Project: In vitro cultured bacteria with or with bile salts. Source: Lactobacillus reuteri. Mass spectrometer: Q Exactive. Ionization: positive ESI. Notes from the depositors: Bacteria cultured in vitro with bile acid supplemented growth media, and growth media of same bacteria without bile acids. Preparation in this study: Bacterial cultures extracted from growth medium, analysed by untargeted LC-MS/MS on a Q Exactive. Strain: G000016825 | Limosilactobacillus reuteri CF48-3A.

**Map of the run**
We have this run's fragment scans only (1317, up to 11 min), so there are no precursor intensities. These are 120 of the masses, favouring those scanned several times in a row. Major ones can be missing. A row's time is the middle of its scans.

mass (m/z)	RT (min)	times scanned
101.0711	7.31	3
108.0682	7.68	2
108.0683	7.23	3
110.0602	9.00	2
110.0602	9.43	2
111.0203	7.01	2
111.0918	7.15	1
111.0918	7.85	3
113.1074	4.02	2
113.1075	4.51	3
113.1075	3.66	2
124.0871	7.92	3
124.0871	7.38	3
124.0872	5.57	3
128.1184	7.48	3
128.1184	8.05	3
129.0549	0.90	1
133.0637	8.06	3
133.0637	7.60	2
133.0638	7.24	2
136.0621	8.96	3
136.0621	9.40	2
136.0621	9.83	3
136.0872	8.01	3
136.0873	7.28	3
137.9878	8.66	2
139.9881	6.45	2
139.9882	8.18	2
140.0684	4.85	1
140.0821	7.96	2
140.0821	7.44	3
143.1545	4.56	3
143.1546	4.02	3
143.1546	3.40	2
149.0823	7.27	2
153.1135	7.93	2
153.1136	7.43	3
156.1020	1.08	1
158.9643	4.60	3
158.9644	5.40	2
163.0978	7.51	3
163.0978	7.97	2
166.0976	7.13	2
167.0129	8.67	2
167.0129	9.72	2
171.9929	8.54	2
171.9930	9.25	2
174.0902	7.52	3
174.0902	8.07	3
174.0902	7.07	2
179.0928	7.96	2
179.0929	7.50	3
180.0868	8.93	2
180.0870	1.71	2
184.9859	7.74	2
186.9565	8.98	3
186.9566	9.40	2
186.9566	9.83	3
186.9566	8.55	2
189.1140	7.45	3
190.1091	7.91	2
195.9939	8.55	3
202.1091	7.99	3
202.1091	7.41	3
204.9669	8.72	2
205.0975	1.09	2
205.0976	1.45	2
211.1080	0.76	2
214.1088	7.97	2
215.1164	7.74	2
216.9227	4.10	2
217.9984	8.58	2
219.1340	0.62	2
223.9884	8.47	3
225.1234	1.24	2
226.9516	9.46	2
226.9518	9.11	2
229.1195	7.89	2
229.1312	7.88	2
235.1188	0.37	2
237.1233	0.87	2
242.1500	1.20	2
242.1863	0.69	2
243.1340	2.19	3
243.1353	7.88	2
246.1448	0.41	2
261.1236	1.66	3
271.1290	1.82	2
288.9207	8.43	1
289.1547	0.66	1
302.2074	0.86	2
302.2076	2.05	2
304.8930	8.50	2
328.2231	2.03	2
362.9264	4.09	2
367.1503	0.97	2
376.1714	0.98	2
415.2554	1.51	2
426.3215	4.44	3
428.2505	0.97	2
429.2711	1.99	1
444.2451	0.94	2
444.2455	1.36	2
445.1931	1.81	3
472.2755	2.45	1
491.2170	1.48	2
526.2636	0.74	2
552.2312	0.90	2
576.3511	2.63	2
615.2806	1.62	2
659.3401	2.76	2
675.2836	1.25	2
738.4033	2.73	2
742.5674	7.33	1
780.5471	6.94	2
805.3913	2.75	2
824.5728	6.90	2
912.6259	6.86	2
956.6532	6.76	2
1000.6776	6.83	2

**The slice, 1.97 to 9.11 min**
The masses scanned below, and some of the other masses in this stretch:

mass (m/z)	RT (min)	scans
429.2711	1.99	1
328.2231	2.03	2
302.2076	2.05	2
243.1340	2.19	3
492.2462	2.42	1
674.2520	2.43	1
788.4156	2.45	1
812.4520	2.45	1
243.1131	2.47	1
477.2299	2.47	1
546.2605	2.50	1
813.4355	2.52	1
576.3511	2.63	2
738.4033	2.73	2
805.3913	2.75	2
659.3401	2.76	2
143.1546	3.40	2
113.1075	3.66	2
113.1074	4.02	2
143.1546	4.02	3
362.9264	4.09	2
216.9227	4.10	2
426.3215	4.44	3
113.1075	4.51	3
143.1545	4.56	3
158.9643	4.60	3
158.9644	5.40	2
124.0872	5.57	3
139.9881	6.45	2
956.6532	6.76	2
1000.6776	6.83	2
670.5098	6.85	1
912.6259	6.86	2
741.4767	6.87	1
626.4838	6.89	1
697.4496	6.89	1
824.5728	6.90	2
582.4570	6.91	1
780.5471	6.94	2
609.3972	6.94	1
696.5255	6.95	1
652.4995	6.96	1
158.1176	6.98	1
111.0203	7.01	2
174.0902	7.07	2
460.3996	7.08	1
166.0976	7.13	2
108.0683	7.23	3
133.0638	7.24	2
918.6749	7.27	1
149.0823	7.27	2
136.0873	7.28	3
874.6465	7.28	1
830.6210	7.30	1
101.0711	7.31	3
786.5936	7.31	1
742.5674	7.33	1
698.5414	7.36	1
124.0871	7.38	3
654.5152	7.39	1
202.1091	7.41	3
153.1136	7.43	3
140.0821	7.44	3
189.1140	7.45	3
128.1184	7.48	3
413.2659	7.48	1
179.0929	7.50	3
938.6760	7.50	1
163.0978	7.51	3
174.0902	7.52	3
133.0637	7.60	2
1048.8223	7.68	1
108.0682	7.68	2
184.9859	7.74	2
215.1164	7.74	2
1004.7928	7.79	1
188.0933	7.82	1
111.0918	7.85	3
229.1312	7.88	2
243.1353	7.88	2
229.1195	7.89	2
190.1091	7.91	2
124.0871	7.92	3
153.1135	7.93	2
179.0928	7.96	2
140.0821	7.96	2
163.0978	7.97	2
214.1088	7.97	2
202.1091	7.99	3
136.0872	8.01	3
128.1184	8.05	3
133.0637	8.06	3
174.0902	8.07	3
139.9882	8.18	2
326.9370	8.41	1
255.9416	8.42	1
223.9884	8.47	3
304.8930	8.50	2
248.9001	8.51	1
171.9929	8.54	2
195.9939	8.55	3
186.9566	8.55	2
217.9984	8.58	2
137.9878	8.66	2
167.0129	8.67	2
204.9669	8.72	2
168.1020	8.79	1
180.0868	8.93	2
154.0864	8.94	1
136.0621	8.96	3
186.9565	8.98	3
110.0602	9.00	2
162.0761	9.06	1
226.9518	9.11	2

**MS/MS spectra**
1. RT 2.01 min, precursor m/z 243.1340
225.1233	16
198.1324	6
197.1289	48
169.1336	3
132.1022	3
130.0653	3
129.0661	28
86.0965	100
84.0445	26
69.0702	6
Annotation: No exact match. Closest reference: Pyroglutamylvaline, CC(C)C(NC(=O)C1CCC(=O)N1)C(=O)O ([M+H]+ 229.1183), shifted by +14.0157 (+CH2). Formula C11H18N2O4, [M+H]+. The formula is firmer than the structure.
Peaks: m/z 225.1233 C11H17N2O3+; m/z 197.1289 C10H17N2O2+; m/z 169.1336 C9H17N2O+; m/z 132.1022 C6H14NO2+; m/z 129.0661 C5H9N2O2+; m/z 86.0965 C5H12N+; m/z 84.0445 C4H6NO+; m/z 69.0702 C5H9+

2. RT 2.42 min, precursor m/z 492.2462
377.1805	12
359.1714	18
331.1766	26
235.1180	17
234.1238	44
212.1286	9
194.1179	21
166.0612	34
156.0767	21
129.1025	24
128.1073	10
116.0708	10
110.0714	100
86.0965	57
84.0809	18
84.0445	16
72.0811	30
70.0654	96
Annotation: Likely formula C23H33N5O7 ([M+H]+, ion C23H34N5O7+). A better scan would help confirm this. Confidence 0.81.
Peaks: m/z 359.1714 C18H23N4O4+; m/z 331.1766 C17H23N4O3+; m/z 235.1180 C10H19O6+; m/z 234.1238 C12H16N3O2+; m/z 212.1286 C11H18NO3+; m/z 194.1179 C11H16NO2+; m/z 166.0612 C7H8N3O2+; m/z 156.0767 C6H10N3O2+; m/z 129.1025 C6H13N2O+; m/z 128.1073 C7H14NO+; m/z 116.0708 C5H10NO2+; m/z 110.0714 C5H8N3+; m/z 86.0965 C5H12N+; m/z 84.0809 C5H10N+; m/z 84.0445 C4H6NO+; m/z 72.0811 C4H10N+; m/z 70.0654 C4H8N+
Structure candidates for C23H33N5O7 [M+H]+, most likely first: CC(C)C(NC(=O)CN)C(=O)N1CC(O)CC1C(=O)NCC(=O)NC(Cc1ccccc1)C(=O)O (in silico) (0.15); other (0.85)

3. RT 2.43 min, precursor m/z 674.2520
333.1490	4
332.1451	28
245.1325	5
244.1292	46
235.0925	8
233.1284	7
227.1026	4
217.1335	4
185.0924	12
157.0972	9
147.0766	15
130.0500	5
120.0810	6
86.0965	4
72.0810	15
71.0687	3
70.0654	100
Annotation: By mass alone: 157.0972 C7H13N2O2+, 147.0766 C5H11N2O3+, 120.0810 C8H10N+, 72.0810 C4H10N+, 70.0654 C4H8N+. Ranked ion formulas (unconfirmed): C27H40N5O15+ 0.10. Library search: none.

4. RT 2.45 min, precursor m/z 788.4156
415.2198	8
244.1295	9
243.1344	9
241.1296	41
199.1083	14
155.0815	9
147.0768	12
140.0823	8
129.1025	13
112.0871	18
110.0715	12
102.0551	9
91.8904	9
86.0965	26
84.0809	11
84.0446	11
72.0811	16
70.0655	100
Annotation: Best ion formula, uncertain: C33H58N9O13+. Confidence 0.56.
Peaks: m/z 244.1295 C10H18N3O4+; m/z 241.1296 C10H17N4O3+; m/z 199.1083 C9H15N2O3+; m/z 155.0815 C7H11N2O2+; m/z 147.0768 C5H11N2O3+; m/z 140.0823 C6H10N3O+; m/z 129.1025 C6H13N2O+; m/z 112.0871 C5H10N3+; m/z 110.0715 C5H8N3+; m/z 102.0551 C4H8NO2+; m/z 86.0965 C5H12N+; m/z 84.0809 C5H10N+; m/z 84.0446 C4H6NO+; m/z 72.0811 C4H10N+; m/z 70.0655 C4H8N+

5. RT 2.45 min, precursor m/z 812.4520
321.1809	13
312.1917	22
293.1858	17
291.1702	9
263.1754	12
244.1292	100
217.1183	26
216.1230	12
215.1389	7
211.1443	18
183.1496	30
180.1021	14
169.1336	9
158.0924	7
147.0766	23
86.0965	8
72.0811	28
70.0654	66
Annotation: Best ion formula, uncertain: C36H62N9O12+. Confidence 0.55.
Peaks: m/z 321.1809 C17H25N2O4+; m/z 312.1917 C15H26N3O4+; m/z 293.1858 C16H25N2O3+; m/z 291.1702 C16H23N2O3+; m/z 263.1754 C15H23N2O2+; m/z 244.1292 C10H18N3O4+; m/z 217.1183 C9H17N2O4+; m/z 216.1230 C10H18NO4+; m/z 215.1389 C10H19N2O3+; m/z 211.1443 C11H19N2O2+; m/z 183.1496 C10H19N2O+; m/z 180.1021 C10H14NO2+; m/z 169.1336 C9H17N2O+; m/z 158.0924 C6H12N3O2+; m/z 147.0766 C5H11N2O3+; m/z 86.0965 C5H12N+; m/z 72.0811 C4H10N+; m/z 70.0654 C4H8N+

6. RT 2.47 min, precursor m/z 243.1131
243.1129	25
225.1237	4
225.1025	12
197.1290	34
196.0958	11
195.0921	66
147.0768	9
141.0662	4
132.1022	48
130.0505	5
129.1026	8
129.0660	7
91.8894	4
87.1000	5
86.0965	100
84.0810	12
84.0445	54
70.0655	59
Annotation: Best ion formula, uncertain: C14H15N2O2+. Confidence 0.69.
Peaks: m/z 243.1129 precursor; m/z 225.1025 C14H13N2O+; m/z 195.0921 C13H11N2+; m/z 141.0662 C6H9N2O2+; m/z 129.0660 C5H9N2O2+; m/z 84.0810 C5H10N+; m/z 84.0445 C4H6NO+; m/z 70.0655 C4H8N+

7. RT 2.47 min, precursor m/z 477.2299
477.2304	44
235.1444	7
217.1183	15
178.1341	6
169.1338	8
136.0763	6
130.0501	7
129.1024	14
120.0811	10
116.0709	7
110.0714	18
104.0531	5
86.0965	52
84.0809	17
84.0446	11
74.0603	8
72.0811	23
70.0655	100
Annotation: By mass alone: 169.1338 C9H17N2O+, 136.0763 C8H10NO+, 130.0501 C5H8NO3+, 129.1024 C6H13N2O+, 120.0811 C8H10N+, 116.0709 C5H10NO2+, 110.0714 C5H8N3+, 86.0965 C5H12N+, 84.0809 C5H10N+, 84.0446 C4H6NO+, 74.0603 C3H8NO+, 72.0811 C4H10N+, 70.0655 C4H8N+. No confident formula. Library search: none.

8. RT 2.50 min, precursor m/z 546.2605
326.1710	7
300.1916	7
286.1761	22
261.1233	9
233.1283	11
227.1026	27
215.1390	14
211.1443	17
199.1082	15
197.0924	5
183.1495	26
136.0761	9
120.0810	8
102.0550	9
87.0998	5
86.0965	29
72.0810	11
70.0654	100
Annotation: By mass alone: 136.0761 C8H10NO+, 120.0810 C8H10N+, 102.0550 C4H8NO2+, 86.0965 C5H12N+, 72.0810 C4H10N+, 70.0654 C4H8N+. Ranked ion formulas (unconfirmed): C31H36N3O6+ 0.09. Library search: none.

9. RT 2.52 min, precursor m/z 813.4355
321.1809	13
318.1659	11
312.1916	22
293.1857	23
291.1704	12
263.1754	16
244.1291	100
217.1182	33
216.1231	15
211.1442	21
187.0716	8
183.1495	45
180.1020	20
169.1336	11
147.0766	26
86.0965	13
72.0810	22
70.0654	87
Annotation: Likely formula C36H60N8O13 ([M+H]+, ion C36H61N8O13+). Confidence 0.90.
Peaks: m/z 321.1809 C17H25N2O4+; m/z 318.1659 C13H24N3O6+; m/z 312.1916 C15H26N3O4+; m/z 293.1857 C16H25N2O3+; m/z 291.1704 C16H23N2O3+; m/z 263.1754 C15H23N2O2+; m/z 244.1291 C10H18N3O4+; m/z 217.1182 C9H17N2O4+; m/z 216.1231 C10H18NO4+; m/z 211.1442 C11H19N2O2+; m/z 187.0716 C7H11N2O4+; m/z 183.1495 C10H19N2O+; m/z 180.1020 C10H14NO2+; m/z 169.1336 C9H17N2O+; m/z 147.0766 C5H11N2O3+; m/z 86.0965 C5H12N+; m/z 72.0810 C4H10N+; m/z 70.0654 C4H8N+

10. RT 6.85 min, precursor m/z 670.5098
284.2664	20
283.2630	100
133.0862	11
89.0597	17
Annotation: Likely CCCCCCCCCCCCCCCC(=O)OCCOCCOCCOCCOCCOCCOCCOCCOCCO or a close isomer (C34H68O11, [M+NH4]+). Confidence 0.71. Likely class: Fatty Acyls.
Peaks: m/z 283.2630 C18H35O2+; m/z 133.0862 C6H13O3+; m/z 89.0597 C4H9O2+

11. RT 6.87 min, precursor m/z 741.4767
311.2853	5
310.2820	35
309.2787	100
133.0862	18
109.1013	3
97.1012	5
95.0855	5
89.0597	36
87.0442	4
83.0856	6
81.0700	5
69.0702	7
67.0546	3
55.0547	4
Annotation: Likely formula C38H70O12 ([M+Na]+, ion C38H70NaO12+). Another ion of the same compound would help confirm this. Confidence 0.72.
Peaks: m/z 309.2787 C20H37O2+; m/z 133.0862 C6H13O3+; m/z 97.1012 C7H13+; m/z 95.0855 C7H11+; m/z 89.0597 C4H9O2+; m/z 83.0856 C6H11+; m/z 81.0700 C6H9+; m/z 69.0702 C5H9+

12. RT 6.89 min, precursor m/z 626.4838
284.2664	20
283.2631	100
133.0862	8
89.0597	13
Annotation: Likely CCCCCCCCCCCCCCCC(=O)OCCOCCOCCOCCOCCOCCOCCOCCO or a close isomer (C32H64O10, [M+NH4]+). Confidence 0.79.
Peaks: m/z 283.2631 C18H35O2+; m/z 133.0862 C6H13O3+; m/z 89.0597 C4H9O2+

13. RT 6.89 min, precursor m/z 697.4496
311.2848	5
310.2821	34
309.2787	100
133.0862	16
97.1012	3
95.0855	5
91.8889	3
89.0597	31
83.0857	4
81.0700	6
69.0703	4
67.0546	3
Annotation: Elutes with scan 10, and together they fit one molecule, C34H68O11, as [M+NH4]+ there and [M+2Na-H]+ here. From this scan alone: By mass alone: 133.0862 C6H13O3+, 95.0855 C7H11+, 89.0597 C4H9O2+, 81.0700 C6H9+. No confident formula. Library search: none.

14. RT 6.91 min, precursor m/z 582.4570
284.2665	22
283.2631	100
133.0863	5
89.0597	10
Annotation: Likely CCCCCCCCCCCCCCCC(=O)OCCOCCOCCOCCOCCOCCOCCO or a close isomer (C30H60O9, [M+NH4]+). Confidence 0.75. Likely class: Fatty Acyls.
Peaks: m/z 283.2631 C18H35O2+; m/z 133.0863 C6H13O3+; m/z 89.0597 C4H9O2+

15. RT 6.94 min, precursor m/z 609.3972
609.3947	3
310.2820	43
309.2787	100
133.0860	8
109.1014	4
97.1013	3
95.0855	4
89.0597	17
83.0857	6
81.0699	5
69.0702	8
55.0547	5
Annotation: By mass alone: 133.0860 C6H13O3+, 89.0597 C4H9O2+, 83.0857 C6H11+, 69.0702 C5H9+. No confident formula. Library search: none.

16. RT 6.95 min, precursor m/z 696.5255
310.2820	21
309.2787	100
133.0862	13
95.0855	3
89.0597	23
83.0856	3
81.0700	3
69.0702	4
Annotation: [M+NH4]+ of C36H70O11; a weak lead is CCCCCCCCC=CCCCCCCCC(=O)OCCOCCOCCOCCOCCOCCOCCOCCOCCO or something close to it. Confidence 0.65. Likely class: Fatty Acyls.
Peaks: m/z 309.2787 C20H37O2+; m/z 133.0862 C6H13O3+; m/z 89.0597 C4H9O2+; m/z 69.0702 C5H9+

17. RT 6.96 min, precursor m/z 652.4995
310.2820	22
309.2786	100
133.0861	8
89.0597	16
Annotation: [M+NH4]+ of C34H66O10; a weak lead is CCCCCCCCC=CCCCCCCCC(=O)OCCOCCOCCOCCOCCOCCOCCOCCO or something close to it. Confidence 0.59. Likely class: Fatty Acyls.
Peaks: m/z 309.2786 C20H37O2+

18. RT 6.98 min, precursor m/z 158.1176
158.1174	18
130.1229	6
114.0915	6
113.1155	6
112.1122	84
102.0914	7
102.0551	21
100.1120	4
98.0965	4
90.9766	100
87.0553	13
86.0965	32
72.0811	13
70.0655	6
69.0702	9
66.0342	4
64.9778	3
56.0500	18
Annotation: Likely formula C8H15NO2 ([M+H]+, ion C8H16NO2+). Confidence 0.90.
Peaks: m/z 158.1174 precursor; m/z 130.1229 C7H16NO+; m/z 114.0915 C6H12NO+; m/z 112.1122 C7H14N+; m/z 102.0914 C5H12NO+; m/z 102.0551 C4H8NO2+; m/z 98.0965 C6H12N+; m/z 86.0965 C5H12N+; m/z 72.0811 C4H10N+; m/z 70.0655 C4H8N+; m/z 69.0702 C5H9+; m/z 66.0342 C4H4N+; m/z 56.0500 C3H6N+
Structure candidates for C8H15NO2 [M+H]+, most likely first: 2-(ethenylamino)-4-methylpentanoic acid, C=CNC(CC(C)C)C(=O)O (0.11); 2-methyl-4-(2-methylpropyl)-1,3-oxazolidin-5-one, CC(C)CC1NC(C)OC1=O (0.11); other (0.78)

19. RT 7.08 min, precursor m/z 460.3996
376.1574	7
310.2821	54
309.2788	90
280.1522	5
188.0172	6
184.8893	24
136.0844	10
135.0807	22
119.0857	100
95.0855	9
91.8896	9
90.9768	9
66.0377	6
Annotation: By mass alone: 135.0807 C9H11O+, 119.0857 C9H11+, 95.0855 C7H11+. No confident formula. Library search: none.

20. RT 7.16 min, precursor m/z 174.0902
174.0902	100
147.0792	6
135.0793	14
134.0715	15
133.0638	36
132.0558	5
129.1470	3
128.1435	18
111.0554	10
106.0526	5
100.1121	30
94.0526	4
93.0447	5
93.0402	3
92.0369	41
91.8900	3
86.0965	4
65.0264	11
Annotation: Losses from the precursor: HCN to 147.0792. By mass alone: 134.0715 C7H8N3+, 132.0558 C7H6N3+, 100.1121 C6H14N+, 86.0965 C5H12N+. No confident formula. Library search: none.

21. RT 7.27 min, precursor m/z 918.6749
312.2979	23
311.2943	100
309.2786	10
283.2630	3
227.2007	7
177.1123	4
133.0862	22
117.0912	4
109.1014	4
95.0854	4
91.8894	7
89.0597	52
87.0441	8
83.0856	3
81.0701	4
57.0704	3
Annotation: [M+NH4]+ of C46H92O16; a weak lead is CCCCCCCCCCCCCCCCCC(=O)OCCOCCOCCOCCOCCOCCOCCOCCOCCOCCOCCOCCOCCOCCO or something close to it. Confidence 0.68. Likely class: Fatty Acyls.
Peaks: m/z 311.2943 C20H39O2+; m/z 309.2786 C20H37O2+; m/z 227.2007 C14H27O2+; m/z 133.0862 C6H13O3+; m/z 89.0597 C4H9O2+; m/z 87.0441 C4H7O2+; m/z 81.0701 C6H9+

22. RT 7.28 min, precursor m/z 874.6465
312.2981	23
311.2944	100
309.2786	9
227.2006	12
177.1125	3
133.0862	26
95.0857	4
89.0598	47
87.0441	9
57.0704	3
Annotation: Likely formula C44H88O15 ([M+NH4]+, ion C44H92NO15+). Confidence 0.86.
Peaks: m/z 311.2944 C20H39O2+; m/z 309.2786 C20H37O2+; m/z 227.2006 C14H27O2+; m/z 133.0862 C6H13O3+; m/z 89.0598 C4H9O2+; m/z 87.0441 C4H7O2+
Structure candidates for C44H88O15 [M+NH4]+, most likely first: CCCCCCCCCCCCCCCCCC(=O)OCCOCCOCCOCCOCCOCCOCCOCCOCCOCCOCCOCCOCCO (in silico) (0.22); other (0.78)

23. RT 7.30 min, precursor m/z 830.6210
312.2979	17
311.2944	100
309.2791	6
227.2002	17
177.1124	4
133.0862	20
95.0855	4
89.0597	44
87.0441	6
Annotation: Likely CCCCCCCCCCCCCCCCCC(=O)OCCOCCOCCOCCOCCOCCOCCOCCOCCOCCOCCOCCO or a close isomer (C42H84O14, [M+NH4]+). Confidence 0.71. Likely class: Fatty Acyls.
Peaks: m/z 311.2944 C20H39O2+; m/z 309.2791 C20H37O2+; m/z 227.2002 C14H27O2+; m/z 177.1124 C8H17O4+; m/z 133.0862 C6H13O3+; m/z 89.0597 C4H9O2+; m/z 87.0441 C4H7O2+

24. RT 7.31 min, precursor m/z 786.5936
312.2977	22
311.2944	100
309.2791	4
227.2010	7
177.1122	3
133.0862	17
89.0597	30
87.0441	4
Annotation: [M+NH4]+ of C40H80O13; a weak lead is CCCCCCCCCCCCCCCCCC(=O)OCCOCCOCCOCCOCCOCCOCCOCCOCCOCCOCCO or something close to it. Confidence 0.67. Likely class: Fatty Acyls.
Peaks: m/z 311.2944 C20H39O2+; m/z 309.2791 C20H37O2+; m/z 227.2010 C14H27O2+; m/z 133.0862 C6H13O3+; m/z 89.0597 C4H9O2+

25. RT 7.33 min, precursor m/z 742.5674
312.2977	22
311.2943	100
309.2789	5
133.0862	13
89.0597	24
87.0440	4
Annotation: [M+NH4]+ of C38H76O12; a weak lead is CCCCCCCCCCCCCCCCCC(=O)OCCOCCOCCOCCOCCOCCOCCOCCOCCOCCO or something close to it. Confidence 0.64. Likely class: Fatty Acyls.
Peaks: m/z 311.2943 C20H39O2+; m/z 309.2789 C20H37O2+; m/z 133.0862 C6H13O3+; m/z 89.0597 C4H9O2+

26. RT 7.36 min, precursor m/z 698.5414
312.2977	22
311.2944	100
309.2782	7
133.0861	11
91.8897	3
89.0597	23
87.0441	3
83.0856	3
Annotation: Likely CCCCCCCCCCCCCCCCCC(=O)OCCOCCOCCOCCOCCOCCOCCOCCOCCO or a close isomer (C36H72O11, [M+NH4]+). Confidence 0.73. Likely class: Fatty Acyls.
Peaks: m/z 311.2944 C20H39O2+; m/z 309.2782 C20H37O2+; m/z 133.0861 C6H13O3+; m/z 89.0597 C4H9O2+

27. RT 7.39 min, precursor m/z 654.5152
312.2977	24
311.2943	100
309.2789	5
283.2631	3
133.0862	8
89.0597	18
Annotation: Likely CCCCCCCCCCCCCCCCCC(=O)OCCOCCOCCOCCOCCOCCOCCOCCO or a close isomer (C34H68O10, [M+NH4]+). Confidence 0.73.
Peaks: m/z 311.2943 C20H39O2+; m/z 309.2789 C20H37O2+

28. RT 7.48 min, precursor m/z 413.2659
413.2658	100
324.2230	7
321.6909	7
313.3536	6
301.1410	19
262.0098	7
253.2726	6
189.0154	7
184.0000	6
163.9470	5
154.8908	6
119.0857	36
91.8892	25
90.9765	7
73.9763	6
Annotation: Composition C24H38NaO4+; not identified further. A better scan would help confirm this.

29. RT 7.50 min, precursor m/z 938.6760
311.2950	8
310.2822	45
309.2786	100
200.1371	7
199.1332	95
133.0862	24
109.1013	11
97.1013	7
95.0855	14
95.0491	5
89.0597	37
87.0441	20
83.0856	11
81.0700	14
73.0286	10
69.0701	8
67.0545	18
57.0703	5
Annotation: By mass alone: 133.0862 C6H13O3+, 109.1013 C8H13+, 97.1013 C7H13+, 95.0855 C7H11+, 95.0491 C6H7O+, 89.0597 C4H9O2+, 87.0441 C4H7O2+, 83.0856 C6H11+, 81.0700 C6H9+, 73.0286 C3H5O2+, 69.0701 C5H9+, 67.0545 C5H7+, 57.0703 C4H9+. No confident formula. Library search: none.

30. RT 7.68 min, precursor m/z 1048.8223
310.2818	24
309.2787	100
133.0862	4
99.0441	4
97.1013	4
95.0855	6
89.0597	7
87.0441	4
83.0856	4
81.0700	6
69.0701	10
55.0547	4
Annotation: Likely formula C58H110O14 ([M+NH4]+, ion C58H114NO14+). Confidence 0.85.
Peaks: m/z 309.2787 C20H37O2+; m/z 99.0441 C5H7O2+; m/z 95.0855 C7H11+; m/z 87.0441 C4H7O2+; m/z 83.0856 C6H11+; m/z 81.0700 C6H9+; m/z 69.0701 C5H9+; m/z 55.0547 C4H7+
Structure candidates for C58H110O14 [M+NH4]+, most likely first: CCCCCCCCC=CCCCCCCCC(=O)OCCOCCOCCOCCOCCOCCOCCOCCOCCOCCOCCOC(=O)CCCCCCCC=CCCCCCCCC (in silico) (0.20); other (0.80)

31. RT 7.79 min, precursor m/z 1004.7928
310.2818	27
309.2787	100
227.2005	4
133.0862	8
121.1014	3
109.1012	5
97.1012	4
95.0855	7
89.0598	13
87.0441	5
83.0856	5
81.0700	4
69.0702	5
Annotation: Likely formula C56H106O13 ([M+NH4]+, ion C56H110NO13+). Confidence 0.73.
Peaks: m/z 309.2787 C20H37O2+; m/z 109.1012 C8H13+; m/z 95.0855 C7H11+; m/z 87.0441 C4H7O2+; m/z 83.0856 C6H11+; m/z 81.0700 C6H9+; m/z 69.0702 C5H9+
Structure candidates for C56H106O13 [M+NH4]+, most likely first: CCCCCCCCC=CCCCCCCCC(=O)OCCOCCOCCOCCOCCOCCOCCOCCOCCOCCOC(=O)CCCCCCCC=CCCCCCCCC (in silico) (0.14); other (0.86)

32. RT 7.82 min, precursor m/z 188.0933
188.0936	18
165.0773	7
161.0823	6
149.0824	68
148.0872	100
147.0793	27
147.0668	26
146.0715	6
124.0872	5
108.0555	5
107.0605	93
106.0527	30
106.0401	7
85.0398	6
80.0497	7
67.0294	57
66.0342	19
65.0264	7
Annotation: Best ion formula, uncertain: C9H10N5+. The call may need more than this one scan. Confidence 0.82.
Peaks: m/z 188.0936 precursor; m/z 161.0823 C8H9N4+; m/z 149.0824 C7H9N4+; m/z 148.0872 C8H10N3+; m/z 147.0793 C8H9N3+•; m/z 147.0668 C7H7N4+; m/z 146.0715 C8H8N3+; m/z 107.0605 C6H7N2+; m/z 106.0527 C6H6N2+•; m/z 106.0401 C5H4N3+; m/z 80.0497 C5H6N+; m/z 67.0294 C3H3N2+; m/z 66.0342 C4H4N+

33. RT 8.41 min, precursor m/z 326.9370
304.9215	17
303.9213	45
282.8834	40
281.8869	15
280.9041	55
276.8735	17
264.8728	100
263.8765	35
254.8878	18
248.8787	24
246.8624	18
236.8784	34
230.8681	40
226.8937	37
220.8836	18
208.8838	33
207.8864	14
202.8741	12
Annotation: Reads as inorganic or metal-containing ion. Confidence 0.80.

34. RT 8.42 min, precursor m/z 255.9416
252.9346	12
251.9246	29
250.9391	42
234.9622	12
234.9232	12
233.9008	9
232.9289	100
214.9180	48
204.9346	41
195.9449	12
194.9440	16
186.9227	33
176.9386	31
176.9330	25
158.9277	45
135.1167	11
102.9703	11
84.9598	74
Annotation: Reads as inorganic or metal-containing ion. Confidence 0.80.

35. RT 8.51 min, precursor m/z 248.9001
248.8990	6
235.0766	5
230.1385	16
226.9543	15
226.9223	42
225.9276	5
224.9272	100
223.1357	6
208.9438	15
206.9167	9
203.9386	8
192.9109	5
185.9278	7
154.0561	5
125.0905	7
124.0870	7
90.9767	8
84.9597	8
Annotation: Reads as inorganic or metal-containing ion. Confidence 0.80.

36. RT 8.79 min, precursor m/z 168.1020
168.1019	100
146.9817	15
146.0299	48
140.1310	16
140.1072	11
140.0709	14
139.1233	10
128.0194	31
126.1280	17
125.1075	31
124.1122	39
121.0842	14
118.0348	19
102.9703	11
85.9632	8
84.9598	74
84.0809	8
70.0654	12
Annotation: Likely formula C9H13NO2 ([M+H]+, ion C9H14NO2+).

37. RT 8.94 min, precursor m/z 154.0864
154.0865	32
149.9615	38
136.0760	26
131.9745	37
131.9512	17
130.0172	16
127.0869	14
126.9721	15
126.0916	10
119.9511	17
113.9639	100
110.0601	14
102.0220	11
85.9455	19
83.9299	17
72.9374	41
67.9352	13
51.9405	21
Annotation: Best ion formula, uncertain: C8H12NO2+. The call may need more than this one scan. Much of the strong signal is not assigned to this ion.

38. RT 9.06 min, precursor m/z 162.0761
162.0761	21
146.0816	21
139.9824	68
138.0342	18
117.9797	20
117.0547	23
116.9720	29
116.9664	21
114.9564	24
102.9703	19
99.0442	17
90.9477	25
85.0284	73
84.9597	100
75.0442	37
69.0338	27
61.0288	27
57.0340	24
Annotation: Composition C6H12NO4+; not identified further.

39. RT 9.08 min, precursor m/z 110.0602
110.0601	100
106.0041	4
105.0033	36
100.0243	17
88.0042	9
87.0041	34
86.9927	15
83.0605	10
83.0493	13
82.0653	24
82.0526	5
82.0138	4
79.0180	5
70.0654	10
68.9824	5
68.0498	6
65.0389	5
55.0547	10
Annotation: Composition C6H8NO+; not identified further. Another ion of the same compound would help confirm this.

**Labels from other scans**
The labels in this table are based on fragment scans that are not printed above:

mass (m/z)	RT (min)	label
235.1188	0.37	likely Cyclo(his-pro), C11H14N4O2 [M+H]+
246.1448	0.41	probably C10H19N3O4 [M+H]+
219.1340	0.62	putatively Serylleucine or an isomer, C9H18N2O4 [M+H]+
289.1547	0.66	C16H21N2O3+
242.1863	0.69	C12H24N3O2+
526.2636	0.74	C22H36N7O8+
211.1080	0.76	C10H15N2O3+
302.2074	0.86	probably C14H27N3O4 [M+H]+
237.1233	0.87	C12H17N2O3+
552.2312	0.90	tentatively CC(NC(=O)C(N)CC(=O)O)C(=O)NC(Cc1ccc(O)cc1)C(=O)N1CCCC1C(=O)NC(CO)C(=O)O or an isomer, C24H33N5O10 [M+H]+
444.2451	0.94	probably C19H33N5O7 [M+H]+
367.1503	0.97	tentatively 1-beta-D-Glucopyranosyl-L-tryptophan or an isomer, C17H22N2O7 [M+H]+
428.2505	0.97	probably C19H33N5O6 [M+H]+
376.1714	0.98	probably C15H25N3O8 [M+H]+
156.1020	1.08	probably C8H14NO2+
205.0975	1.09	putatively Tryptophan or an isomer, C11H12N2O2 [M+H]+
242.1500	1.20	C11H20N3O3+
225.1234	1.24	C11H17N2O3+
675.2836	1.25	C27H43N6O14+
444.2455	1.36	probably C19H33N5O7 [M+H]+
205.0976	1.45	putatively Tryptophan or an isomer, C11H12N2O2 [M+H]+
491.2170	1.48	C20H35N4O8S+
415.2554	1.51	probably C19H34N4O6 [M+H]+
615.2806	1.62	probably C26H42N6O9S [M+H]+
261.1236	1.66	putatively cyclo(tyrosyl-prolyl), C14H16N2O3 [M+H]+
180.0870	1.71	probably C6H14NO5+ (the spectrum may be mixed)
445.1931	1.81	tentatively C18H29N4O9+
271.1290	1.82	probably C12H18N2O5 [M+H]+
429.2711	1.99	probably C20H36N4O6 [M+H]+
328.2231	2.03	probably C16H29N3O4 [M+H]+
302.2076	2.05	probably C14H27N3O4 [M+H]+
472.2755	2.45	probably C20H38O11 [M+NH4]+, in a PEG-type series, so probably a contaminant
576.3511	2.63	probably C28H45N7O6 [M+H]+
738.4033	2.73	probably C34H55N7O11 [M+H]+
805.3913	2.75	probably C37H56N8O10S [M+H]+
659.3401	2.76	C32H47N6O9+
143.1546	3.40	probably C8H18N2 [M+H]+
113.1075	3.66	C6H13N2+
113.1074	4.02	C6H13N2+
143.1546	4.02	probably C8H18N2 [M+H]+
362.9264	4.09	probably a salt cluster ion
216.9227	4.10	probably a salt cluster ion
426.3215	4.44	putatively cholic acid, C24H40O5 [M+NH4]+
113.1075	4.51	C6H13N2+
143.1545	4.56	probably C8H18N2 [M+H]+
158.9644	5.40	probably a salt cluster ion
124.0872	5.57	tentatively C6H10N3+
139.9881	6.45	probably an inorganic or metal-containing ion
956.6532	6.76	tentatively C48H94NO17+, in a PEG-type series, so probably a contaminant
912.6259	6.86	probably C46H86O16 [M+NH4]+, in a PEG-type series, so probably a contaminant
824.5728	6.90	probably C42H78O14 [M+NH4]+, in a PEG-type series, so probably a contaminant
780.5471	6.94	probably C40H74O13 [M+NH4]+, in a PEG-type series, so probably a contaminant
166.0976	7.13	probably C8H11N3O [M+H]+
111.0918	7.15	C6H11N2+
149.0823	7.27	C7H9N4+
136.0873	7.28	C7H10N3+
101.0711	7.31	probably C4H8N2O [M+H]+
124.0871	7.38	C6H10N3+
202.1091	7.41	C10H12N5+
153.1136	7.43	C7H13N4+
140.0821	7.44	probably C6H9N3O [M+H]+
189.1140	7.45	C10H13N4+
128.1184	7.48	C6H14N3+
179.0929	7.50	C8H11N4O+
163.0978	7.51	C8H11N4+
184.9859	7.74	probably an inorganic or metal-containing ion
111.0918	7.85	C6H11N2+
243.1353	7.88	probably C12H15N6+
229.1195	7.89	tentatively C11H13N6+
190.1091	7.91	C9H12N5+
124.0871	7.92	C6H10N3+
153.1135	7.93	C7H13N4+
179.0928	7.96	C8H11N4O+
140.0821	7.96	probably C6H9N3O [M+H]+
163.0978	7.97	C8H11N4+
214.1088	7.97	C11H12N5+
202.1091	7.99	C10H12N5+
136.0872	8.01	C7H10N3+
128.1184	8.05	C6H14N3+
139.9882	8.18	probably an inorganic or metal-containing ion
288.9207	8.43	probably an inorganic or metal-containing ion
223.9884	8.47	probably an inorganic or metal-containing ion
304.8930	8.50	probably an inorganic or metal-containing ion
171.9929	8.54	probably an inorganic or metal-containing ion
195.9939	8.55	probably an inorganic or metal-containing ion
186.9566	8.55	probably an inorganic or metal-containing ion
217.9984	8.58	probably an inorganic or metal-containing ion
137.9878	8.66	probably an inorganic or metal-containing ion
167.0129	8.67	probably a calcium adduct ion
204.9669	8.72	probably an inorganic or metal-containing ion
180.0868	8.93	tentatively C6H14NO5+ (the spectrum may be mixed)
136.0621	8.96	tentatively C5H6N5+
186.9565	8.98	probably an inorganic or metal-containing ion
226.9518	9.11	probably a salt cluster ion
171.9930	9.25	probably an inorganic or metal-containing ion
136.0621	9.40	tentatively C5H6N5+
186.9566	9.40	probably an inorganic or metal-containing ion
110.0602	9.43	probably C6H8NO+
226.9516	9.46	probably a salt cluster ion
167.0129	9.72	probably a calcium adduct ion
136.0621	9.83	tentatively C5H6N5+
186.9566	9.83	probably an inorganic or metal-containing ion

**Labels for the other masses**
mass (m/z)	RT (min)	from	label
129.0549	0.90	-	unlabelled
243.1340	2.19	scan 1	probably C11H18N2O4 [M+H]+
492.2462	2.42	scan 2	probably C23H33N5O7 [M+H]+
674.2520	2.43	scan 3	unlabelled
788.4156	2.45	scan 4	tentatively C33H58N9O13+
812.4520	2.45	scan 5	tentatively C36H62N9O12+
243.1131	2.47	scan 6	tentatively C14H15N2O2+
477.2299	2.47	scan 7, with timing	probably [M+Na]+ of the molecule that gives 472.2755 (C20H38O11), in a PEG-type series, so probably a contaminant
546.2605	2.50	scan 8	unlabelled
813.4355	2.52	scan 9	probably C36H60N8O13 [M+H]+
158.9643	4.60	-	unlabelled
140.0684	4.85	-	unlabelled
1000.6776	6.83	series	likely an ethoxylated polymer, one of a series 44.026 Da apart in neutral mass
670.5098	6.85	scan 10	likely CCCCCCCCCCCCCCCC(=O)OCCOCCOCCOCCOCCOCCOCCOCCOCCO or an isomer, C34H68O11 [M+NH4]+, usually a lab contaminant
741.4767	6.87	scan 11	probably C38H70O12 [M+Na]+
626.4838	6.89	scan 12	likely CCCCCCCCCCCCCCCC(=O)OCCOCCOCCOCCOCCOCCOCCOCCO or an isomer, C32H64O10 [M+NH4]+, usually a lab contaminant
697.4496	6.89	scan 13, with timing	probably [M+2Na-H]+ of the molecule that gives 670.5098 (C34H68O11), usually a lab contaminant
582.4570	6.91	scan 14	likely CCCCCCCCCCCCCCCC(=O)OCCOCCOCCOCCOCCOCCOCCO or an isomer, C30H60O9 [M+NH4]+, usually a lab contaminant
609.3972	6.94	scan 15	unlabelled
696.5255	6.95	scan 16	tentatively CCCCCCCCC=CCCCCCCCC(=O)OCCOCCOCCOCCOCCOCCOCCOCCOCCO or an isomer, C36H70O11 [M+NH4]+, usually a lab contaminant
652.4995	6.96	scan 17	tentatively CCCCCCCCC=CCCCCCCCC(=O)OCCOCCOCCOCCOCCOCCOCCOCCO or an isomer, C34H66O10 [M+NH4]+, usually a lab contaminant
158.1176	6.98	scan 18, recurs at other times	probably C8H15NO2 [M+H]+ (perhaps background, or a peak's tail)
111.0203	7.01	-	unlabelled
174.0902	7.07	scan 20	unlabelled
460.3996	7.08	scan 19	unlabelled
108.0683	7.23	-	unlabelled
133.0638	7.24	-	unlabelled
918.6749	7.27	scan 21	tentatively CCCCCCCCCCCCCCCCCC(=O)OCCOCCOCCOCCOCCOCCOCCOCCOCCOCCOCCOCCOCCOCCO or an isomer, C46H92O16 [M+NH4]+, usually a lab contaminant
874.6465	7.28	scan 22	probably C44H88O15 [M+NH4]+
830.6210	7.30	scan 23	likely CCCCCCCCCCCCCCCCCC(=O)OCCOCCOCCOCCOCCOCCOCCOCCOCCOCCOCCOCCO or an isomer, C42H84O14 [M+NH4]+, usually a lab contaminant
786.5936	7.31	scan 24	tentatively CCCCCCCCCCCCCCCCCC(=O)OCCOCCOCCOCCOCCOCCOCCOCCOCCOCCOCCO or an isomer, C40H80O13 [M+NH4]+, usually a lab contaminant
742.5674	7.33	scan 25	tentatively CCCCCCCCCCCCCCCCCC(=O)OCCOCCOCCOCCOCCOCCOCCOCCOCCOCCO or an isomer, C38H76O12 [M+NH4]+, usually a lab contaminant
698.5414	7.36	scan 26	likely CCCCCCCCCCCCCCCCCC(=O)OCCOCCOCCOCCOCCOCCOCCOCCOCCO or an isomer, C36H72O11 [M+NH4]+, usually a lab contaminant
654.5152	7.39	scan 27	likely CCCCCCCCCCCCCCCCCC(=O)OCCOCCOCCOCCOCCOCCOCCOCCO or an isomer, C34H68O10 [M+NH4]+, usually a lab contaminant
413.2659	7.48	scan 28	probably C24H38NaO4+
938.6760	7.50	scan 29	unlabelled
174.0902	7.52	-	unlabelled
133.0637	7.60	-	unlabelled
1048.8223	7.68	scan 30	probably C58H110O14 [M+NH4]+
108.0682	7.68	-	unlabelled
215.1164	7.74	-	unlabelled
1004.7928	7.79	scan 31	probably C56H106O13 [M+NH4]+
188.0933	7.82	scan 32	tentatively C9H10N5+
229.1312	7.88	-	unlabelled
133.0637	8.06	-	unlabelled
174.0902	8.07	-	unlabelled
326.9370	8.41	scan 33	probably an inorganic or metal-containing ion
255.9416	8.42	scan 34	probably an inorganic or metal-containing ion
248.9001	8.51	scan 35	probably an inorganic or metal-containing ion
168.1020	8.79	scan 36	probably C9H13NO2 [M+H]+
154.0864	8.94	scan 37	tentatively C8H12NO2+ (the spectrum may be mixed)
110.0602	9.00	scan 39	probably C6H8NO+
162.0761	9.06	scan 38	probably C6H12NO4+

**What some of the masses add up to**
- At 2.45 min, 2 masses probably come from one molecule, C20H38O11, in a PEG-type series, so probably a contaminant: 472.2755 [M+NH4]+ and 477.2299 [M+Na]+.
- At 6.85 min, 2 masses probably come from one molecule, likely CCCCCCCCCCCCCCCC(=O)OCCOCCOCCOCCOCCOCCOCCOCCOCCO or an isomer (C34H68O11), usually a lab contaminant: 670.5098 [M+NH4]+ and 697.4496 [M+2Na-H]+.